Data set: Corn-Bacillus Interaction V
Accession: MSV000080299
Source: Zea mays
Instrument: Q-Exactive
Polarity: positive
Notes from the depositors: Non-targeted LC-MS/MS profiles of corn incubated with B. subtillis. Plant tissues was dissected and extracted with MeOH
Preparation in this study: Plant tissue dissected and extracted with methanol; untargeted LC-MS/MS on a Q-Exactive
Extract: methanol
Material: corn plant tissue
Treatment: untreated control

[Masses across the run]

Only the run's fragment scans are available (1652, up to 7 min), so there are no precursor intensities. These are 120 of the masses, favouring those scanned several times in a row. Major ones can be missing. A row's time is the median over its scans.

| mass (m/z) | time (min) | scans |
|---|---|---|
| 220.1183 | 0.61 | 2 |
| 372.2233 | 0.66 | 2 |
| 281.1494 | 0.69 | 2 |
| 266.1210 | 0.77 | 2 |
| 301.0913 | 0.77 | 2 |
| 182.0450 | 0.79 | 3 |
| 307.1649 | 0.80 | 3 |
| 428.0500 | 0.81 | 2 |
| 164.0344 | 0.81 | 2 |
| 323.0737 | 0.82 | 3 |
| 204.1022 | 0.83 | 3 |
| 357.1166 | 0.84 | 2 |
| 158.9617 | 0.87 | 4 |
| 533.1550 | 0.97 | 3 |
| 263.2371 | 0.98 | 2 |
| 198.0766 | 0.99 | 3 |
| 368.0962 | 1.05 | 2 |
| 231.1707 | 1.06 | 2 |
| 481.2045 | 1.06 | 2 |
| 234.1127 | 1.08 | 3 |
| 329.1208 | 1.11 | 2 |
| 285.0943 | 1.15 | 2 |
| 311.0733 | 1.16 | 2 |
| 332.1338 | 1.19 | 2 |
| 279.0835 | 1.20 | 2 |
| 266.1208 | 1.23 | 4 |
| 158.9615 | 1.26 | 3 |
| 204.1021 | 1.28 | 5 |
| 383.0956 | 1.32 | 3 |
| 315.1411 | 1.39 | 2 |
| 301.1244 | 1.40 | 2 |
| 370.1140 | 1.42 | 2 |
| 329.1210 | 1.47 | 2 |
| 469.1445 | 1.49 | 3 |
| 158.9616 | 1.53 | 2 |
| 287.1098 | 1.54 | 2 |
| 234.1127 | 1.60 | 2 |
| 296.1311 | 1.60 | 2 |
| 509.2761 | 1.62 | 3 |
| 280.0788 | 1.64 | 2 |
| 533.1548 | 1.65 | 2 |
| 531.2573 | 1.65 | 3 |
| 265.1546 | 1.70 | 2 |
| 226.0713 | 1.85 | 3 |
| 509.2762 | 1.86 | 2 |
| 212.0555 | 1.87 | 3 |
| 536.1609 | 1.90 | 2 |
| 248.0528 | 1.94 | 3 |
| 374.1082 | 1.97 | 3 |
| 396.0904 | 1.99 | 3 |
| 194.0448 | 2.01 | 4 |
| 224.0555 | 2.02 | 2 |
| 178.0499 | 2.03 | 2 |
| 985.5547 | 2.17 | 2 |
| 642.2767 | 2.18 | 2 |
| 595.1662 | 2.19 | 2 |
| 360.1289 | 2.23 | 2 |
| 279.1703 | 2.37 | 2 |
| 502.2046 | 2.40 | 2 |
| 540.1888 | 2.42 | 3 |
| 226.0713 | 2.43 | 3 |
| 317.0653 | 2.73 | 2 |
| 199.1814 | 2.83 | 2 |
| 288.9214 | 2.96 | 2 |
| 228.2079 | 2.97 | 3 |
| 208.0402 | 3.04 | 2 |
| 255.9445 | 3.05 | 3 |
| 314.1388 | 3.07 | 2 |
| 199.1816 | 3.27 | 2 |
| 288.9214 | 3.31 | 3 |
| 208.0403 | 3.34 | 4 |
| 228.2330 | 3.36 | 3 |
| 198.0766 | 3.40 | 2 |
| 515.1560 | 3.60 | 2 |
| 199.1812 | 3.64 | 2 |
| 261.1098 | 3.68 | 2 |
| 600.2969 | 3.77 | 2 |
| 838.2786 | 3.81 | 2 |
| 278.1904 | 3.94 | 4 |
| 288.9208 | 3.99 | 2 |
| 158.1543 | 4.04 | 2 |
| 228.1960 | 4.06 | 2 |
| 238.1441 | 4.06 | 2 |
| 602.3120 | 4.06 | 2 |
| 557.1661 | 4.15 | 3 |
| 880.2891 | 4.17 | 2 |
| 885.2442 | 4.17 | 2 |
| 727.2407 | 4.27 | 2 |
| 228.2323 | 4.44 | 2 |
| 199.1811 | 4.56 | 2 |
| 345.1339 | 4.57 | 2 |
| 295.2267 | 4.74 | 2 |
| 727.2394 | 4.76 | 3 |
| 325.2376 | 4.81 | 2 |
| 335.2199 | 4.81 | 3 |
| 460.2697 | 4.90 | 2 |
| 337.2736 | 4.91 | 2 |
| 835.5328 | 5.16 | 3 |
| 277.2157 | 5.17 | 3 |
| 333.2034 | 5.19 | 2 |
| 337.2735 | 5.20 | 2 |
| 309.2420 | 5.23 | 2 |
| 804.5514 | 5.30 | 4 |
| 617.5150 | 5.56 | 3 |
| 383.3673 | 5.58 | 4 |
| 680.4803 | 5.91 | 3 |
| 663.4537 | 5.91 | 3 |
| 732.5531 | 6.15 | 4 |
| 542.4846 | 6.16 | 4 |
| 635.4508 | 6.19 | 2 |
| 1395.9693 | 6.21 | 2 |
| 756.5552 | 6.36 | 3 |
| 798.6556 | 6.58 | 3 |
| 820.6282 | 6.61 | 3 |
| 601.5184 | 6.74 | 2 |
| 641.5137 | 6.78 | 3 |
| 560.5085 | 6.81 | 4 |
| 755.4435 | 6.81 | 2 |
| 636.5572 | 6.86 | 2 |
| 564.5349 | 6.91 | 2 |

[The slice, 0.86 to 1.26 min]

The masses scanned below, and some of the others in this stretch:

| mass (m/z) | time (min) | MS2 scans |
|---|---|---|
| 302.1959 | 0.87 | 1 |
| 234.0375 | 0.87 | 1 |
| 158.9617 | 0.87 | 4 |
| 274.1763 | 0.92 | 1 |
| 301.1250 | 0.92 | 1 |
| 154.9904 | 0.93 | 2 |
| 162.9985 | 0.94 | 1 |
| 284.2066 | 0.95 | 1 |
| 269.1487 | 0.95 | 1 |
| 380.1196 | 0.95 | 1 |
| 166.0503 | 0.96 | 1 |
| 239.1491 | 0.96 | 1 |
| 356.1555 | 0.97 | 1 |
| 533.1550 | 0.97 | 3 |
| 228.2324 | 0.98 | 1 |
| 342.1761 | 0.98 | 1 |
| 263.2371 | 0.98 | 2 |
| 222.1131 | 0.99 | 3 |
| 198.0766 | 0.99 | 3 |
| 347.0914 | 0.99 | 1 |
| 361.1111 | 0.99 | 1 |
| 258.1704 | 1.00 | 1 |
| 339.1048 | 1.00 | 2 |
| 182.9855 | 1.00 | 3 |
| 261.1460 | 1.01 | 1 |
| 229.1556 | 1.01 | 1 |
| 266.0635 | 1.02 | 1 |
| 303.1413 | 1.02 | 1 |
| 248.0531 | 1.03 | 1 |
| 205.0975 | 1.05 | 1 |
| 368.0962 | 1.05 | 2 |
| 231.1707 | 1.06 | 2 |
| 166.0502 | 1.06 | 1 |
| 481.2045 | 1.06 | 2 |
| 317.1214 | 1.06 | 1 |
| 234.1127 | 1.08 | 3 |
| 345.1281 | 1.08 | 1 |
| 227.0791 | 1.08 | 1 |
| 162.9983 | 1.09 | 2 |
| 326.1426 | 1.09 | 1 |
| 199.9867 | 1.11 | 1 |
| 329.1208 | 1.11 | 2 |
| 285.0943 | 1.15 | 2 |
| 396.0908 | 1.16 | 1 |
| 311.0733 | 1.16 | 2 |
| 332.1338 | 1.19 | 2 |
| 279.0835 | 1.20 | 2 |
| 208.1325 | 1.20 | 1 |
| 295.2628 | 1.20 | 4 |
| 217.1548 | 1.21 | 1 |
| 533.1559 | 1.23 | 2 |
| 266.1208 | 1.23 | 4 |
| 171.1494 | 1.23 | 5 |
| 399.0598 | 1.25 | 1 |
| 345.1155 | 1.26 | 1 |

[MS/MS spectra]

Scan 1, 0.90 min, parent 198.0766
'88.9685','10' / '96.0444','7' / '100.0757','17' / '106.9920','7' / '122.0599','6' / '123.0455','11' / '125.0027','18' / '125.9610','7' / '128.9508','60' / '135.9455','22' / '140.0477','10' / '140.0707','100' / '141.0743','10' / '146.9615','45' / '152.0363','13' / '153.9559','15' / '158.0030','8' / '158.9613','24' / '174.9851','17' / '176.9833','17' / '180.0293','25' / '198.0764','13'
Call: Losses from the precursor: C2H5NO2 to 123.0455. Tentative composition C9H12NO4+. This scan alone may not settle the call. Some main peaks are unassigned, so the spectrum may be mixed.

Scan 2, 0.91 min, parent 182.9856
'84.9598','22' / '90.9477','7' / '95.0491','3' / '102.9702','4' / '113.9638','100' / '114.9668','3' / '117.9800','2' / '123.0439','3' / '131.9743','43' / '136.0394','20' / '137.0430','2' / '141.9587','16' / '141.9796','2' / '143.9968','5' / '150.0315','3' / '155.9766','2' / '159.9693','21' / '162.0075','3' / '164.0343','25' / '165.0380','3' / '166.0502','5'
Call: Reads as inorganic or metal-containing ion.

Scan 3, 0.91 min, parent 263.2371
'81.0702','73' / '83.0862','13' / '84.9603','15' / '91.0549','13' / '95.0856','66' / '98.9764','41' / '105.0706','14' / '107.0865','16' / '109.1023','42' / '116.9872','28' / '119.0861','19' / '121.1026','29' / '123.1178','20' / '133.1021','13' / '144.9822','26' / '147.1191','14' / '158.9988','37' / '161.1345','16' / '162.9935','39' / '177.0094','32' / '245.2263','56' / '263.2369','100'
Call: Losses from the precursor: H2O to 245.2263. The ion is C18H31O+. May be an in-source fragment.

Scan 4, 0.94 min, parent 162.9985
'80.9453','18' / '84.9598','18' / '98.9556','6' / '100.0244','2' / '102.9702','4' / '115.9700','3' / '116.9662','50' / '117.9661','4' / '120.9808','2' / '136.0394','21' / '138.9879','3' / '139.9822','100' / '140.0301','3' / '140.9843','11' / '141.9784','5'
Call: Reads as inorganic or metal-containing ion.

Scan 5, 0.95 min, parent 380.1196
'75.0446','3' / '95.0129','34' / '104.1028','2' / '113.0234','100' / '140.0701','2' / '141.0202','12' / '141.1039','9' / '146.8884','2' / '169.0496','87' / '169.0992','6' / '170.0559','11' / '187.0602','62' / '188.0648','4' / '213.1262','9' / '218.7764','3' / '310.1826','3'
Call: Fragment formulas: 169.0496 C8H9O4+, 113.0234 C5H5O3+. Ion C14H22NO11+, likely [M+NH4]+ of C14H18O11; structure open. Likely class: Organooxygen compounds.
Candidates for C14H18O11 [M+NH4]+, with the chance of each: O=C(OCC(CO)OC1OC(C(=O)O)C(O)C(O)C1O)c1ccco1 (in silico) (0.09) | O=C(OCC(O)COC1OC(C(=O)O)C(O)C(O)C1O)c1ccco1 (in silico) (0.05) | other (0.86)

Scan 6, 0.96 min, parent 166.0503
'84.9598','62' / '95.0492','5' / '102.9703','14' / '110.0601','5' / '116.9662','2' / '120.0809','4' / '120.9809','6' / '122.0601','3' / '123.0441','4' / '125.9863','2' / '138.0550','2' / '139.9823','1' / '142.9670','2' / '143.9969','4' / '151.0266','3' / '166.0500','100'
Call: Tentative composition C8H8NO3+. May be an in-source fragment.

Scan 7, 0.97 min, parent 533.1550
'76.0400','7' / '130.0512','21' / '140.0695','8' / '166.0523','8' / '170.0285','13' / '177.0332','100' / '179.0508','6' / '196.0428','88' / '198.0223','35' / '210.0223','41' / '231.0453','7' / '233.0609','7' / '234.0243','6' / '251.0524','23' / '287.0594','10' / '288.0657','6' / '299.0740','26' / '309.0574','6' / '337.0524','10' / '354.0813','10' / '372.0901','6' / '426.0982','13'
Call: Ion C20H29N4O11S+, likely [M+H]+ of C20H28N4O11S; structure open. Likely class: Carboxylic acids and derivatives.

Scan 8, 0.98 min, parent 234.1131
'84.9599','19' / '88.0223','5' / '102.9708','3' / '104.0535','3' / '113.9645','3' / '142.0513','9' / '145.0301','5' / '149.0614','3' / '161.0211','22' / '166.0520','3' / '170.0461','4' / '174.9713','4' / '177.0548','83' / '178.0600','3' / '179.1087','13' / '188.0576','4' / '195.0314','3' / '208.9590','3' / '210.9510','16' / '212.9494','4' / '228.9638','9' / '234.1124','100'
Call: The ion is C13H16NO3+. This scan alone may not settle the call.

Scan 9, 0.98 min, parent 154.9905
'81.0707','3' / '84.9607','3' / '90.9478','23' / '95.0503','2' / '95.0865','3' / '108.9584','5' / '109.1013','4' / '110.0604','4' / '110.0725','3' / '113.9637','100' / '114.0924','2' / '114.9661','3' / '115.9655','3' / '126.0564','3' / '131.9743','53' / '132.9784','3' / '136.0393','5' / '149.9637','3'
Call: Reads as iron adduct ion (FeC4H7N2O+).

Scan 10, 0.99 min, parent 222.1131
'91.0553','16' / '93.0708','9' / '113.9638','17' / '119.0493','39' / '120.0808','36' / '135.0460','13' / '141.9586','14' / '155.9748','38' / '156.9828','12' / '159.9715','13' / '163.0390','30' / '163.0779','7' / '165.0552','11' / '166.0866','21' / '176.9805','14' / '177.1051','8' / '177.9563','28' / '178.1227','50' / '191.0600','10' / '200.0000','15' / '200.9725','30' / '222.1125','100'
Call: Losses from the precursor: CO2 to 178.1227, C3H9N to 163.0390, C5H7NO3 to 93.0708. Ion C12H16NO3+, likely [M+H]+ of C12H15NO3; structure open.

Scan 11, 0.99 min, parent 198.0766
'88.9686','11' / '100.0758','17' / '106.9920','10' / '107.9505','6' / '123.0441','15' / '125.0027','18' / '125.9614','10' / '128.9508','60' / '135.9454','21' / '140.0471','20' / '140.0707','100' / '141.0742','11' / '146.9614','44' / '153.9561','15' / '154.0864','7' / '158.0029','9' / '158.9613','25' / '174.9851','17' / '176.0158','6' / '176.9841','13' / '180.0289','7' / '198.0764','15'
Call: Losses from the precursor: C2H5NO2 to 123.0441. Tentative composition C9H12NO4+. This scan alone may not settle the call. Some main peaks are unassigned, so the spectrum may be mixed.

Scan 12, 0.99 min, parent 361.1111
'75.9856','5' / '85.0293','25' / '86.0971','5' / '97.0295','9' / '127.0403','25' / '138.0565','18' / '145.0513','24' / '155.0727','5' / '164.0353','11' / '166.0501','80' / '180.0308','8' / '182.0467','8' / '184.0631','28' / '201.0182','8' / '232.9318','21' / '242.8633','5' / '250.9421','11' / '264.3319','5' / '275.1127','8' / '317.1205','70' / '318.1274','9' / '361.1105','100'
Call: Losses from the precursor: CO2 to 317.1205. Tentative composition C13H22NaO10+. This scan alone may not settle the call.

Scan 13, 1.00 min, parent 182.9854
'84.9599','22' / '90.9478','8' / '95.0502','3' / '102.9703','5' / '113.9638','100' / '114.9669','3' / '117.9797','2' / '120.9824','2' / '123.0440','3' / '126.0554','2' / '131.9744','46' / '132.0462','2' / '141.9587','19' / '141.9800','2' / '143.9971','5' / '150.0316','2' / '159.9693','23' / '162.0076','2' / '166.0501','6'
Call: Reads as inorganic or metal-containing ion.

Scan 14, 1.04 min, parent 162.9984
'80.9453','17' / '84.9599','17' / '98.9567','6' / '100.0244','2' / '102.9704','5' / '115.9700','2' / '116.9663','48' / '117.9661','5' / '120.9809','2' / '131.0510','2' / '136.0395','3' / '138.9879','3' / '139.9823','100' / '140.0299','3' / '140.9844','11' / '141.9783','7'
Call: Reads as inorganic or metal-containing ion.

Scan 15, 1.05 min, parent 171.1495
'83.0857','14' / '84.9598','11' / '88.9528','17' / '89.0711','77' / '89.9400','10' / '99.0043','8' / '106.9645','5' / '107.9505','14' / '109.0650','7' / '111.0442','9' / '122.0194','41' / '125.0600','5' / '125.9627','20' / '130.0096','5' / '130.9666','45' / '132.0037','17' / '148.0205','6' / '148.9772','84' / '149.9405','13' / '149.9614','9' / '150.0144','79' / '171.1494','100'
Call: Tentative composition C9H19N2O+. This scan alone may not settle the call. Some main peaks are unassigned, so the spectrum may be mixed.

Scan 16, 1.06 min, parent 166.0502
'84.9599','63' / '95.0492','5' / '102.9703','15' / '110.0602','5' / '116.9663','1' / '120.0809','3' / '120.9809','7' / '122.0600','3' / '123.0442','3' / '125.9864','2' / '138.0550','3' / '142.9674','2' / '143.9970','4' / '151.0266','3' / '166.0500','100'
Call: Reads as calcium adduct ion (CaC2H12N3O3+).

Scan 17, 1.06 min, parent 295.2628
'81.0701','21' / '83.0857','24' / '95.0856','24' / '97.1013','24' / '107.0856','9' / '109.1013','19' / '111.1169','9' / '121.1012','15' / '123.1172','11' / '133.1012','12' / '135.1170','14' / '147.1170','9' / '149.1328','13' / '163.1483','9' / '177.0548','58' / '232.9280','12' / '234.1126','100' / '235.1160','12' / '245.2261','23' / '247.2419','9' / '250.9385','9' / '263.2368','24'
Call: Losses from the precursor: CH4O to 263.2368. Fragment formulas: 263.2368 C18H31O+, 95.0856 C7H11+, 83.0857 C6H11+. Tentative composition C19H35O2+.

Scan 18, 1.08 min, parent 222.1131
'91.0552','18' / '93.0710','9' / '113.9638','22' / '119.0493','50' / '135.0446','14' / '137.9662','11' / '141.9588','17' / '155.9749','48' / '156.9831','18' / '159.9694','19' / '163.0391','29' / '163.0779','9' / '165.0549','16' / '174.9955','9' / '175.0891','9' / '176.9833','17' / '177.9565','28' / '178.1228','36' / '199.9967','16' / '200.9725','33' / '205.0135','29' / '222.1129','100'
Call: Losses from the precursor: CO2 to 178.1228, C3H9N to 163.0391, C5H7NO3 to 93.0710. The ion is C12H16NO3+.

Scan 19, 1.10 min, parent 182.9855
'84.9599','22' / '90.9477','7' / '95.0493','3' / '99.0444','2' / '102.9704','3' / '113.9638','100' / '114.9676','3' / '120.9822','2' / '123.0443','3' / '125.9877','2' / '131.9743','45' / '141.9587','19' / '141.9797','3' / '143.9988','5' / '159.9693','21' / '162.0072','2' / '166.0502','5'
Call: Reads as inorganic or metal-containing ion.

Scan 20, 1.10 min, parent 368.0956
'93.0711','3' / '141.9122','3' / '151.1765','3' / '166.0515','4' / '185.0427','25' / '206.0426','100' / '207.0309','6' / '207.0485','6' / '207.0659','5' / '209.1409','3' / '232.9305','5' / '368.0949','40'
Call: Losses from the precursor: C6H10O5 to 206.0426. Ion C14H19NNaO9+, likely [M+Na]+ of C14H19NO9; structure open. This ion alone may not settle the call.

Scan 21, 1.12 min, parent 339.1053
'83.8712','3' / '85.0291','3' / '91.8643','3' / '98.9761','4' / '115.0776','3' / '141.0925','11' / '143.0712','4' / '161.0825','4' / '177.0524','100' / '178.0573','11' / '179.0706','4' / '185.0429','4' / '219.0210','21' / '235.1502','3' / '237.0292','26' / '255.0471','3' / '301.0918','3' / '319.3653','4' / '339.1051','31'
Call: Ion C14H20NaO8+, likely [M+Na]+ of C14H20O8; structure open.

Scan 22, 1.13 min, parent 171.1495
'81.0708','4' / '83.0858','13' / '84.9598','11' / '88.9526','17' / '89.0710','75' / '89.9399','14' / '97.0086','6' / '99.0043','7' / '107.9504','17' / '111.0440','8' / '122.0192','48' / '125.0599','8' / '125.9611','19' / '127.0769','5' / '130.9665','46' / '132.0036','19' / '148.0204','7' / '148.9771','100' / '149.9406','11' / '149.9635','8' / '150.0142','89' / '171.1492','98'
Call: Tentative composition C9H19N2O+. This scan alone may not settle the call. Some main peaks are unassigned, so the spectrum may be mixed.

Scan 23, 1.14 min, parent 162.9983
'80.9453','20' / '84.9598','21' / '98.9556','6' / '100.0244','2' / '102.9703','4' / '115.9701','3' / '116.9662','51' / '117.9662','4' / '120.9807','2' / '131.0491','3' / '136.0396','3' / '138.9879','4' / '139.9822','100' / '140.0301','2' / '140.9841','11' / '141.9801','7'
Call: Reads as inorganic or metal-containing ion.

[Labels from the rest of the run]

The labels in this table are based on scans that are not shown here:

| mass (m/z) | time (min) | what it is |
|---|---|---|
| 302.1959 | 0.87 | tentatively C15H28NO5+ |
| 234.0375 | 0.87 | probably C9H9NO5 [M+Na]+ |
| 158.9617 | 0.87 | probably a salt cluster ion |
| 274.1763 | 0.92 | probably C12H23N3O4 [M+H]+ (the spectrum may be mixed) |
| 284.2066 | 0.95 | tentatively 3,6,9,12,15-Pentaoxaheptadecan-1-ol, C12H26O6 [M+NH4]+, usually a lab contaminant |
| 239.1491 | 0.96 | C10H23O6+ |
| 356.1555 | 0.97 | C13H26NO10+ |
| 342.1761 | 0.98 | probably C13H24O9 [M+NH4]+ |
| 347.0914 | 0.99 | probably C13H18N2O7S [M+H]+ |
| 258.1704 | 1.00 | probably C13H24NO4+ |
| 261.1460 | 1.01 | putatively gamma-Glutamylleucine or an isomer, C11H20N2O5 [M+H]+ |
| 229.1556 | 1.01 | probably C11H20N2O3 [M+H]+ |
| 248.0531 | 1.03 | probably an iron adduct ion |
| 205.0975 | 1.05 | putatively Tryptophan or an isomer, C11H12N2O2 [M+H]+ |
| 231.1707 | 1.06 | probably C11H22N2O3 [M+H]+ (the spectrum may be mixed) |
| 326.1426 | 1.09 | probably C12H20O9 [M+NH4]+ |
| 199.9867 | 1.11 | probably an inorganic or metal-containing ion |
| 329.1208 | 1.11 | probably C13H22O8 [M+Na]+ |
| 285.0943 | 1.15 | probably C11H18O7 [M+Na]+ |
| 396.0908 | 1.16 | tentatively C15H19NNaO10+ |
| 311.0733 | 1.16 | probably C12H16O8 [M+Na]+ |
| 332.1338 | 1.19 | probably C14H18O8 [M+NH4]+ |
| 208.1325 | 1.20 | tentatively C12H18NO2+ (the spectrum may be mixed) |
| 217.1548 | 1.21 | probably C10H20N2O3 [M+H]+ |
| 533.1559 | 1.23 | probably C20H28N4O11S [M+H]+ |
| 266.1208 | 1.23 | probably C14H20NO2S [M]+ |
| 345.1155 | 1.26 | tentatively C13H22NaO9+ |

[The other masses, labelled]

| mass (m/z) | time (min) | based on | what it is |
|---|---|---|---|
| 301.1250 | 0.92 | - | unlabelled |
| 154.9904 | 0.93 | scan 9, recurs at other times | probably an iron adduct ion (perhaps background, or a peak's tail) |
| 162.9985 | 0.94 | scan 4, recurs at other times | probably an inorganic or metal-containing ion (perhaps background, or a peak's tail) |
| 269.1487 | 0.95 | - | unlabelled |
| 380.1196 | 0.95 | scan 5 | probably C14H18O11 [M+NH4]+ |
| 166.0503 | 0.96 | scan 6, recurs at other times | tentatively C8H8NO3+ (perhaps background, or a peak's tail) |
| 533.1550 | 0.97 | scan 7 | probably C20H28N4O11S [M+H]+ |
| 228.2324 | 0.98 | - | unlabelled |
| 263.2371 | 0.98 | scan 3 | probably C18H31O+ |
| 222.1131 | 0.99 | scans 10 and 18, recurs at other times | probably C12H15NO3 [M+H]+ (perhaps background, or a peak's tail) |
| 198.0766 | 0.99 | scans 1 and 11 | tentatively C9H12NO4+ (the spectrum may be mixed) |
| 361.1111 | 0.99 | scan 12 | tentatively C13H22NaO10+ |
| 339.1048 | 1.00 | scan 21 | probably C14H20O8 [M+Na]+ |
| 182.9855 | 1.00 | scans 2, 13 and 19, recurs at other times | probably an inorganic or metal-containing ion (perhaps background, or a peak's tail) |
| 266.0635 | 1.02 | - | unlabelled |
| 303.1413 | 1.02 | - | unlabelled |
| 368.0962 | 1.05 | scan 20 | probably C14H19NO9 [M+Na]+ |
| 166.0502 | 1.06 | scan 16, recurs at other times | probably a calcium adduct ion (perhaps background, or a peak's tail) |
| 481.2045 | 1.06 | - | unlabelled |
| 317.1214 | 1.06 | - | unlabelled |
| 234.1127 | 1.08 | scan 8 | probably C13H16NO3+ |
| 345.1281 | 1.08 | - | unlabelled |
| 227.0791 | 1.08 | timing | probably [M+Na]+ of the molecule that gives 205.0975 (putatively Tryptophan or an isomer) |
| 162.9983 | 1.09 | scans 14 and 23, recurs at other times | probably an inorganic or metal-containing ion (perhaps background, or a peak's tail) |
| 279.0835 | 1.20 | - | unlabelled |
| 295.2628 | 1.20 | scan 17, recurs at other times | tentatively C19H35O2+ (perhaps background, or a peak's tail) |
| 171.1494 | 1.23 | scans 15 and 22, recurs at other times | tentatively C9H19N2O+ (the spectrum may be mixed) (perhaps background, or a peak's tail) |
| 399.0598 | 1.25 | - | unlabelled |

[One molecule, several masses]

- At 1.05 min, 2 masses probably come from one molecule, putatively Tryptophan or an isomer (C11H12N2O2): 205.0975 [M+H]+ and 227.0791 [M+Na]+.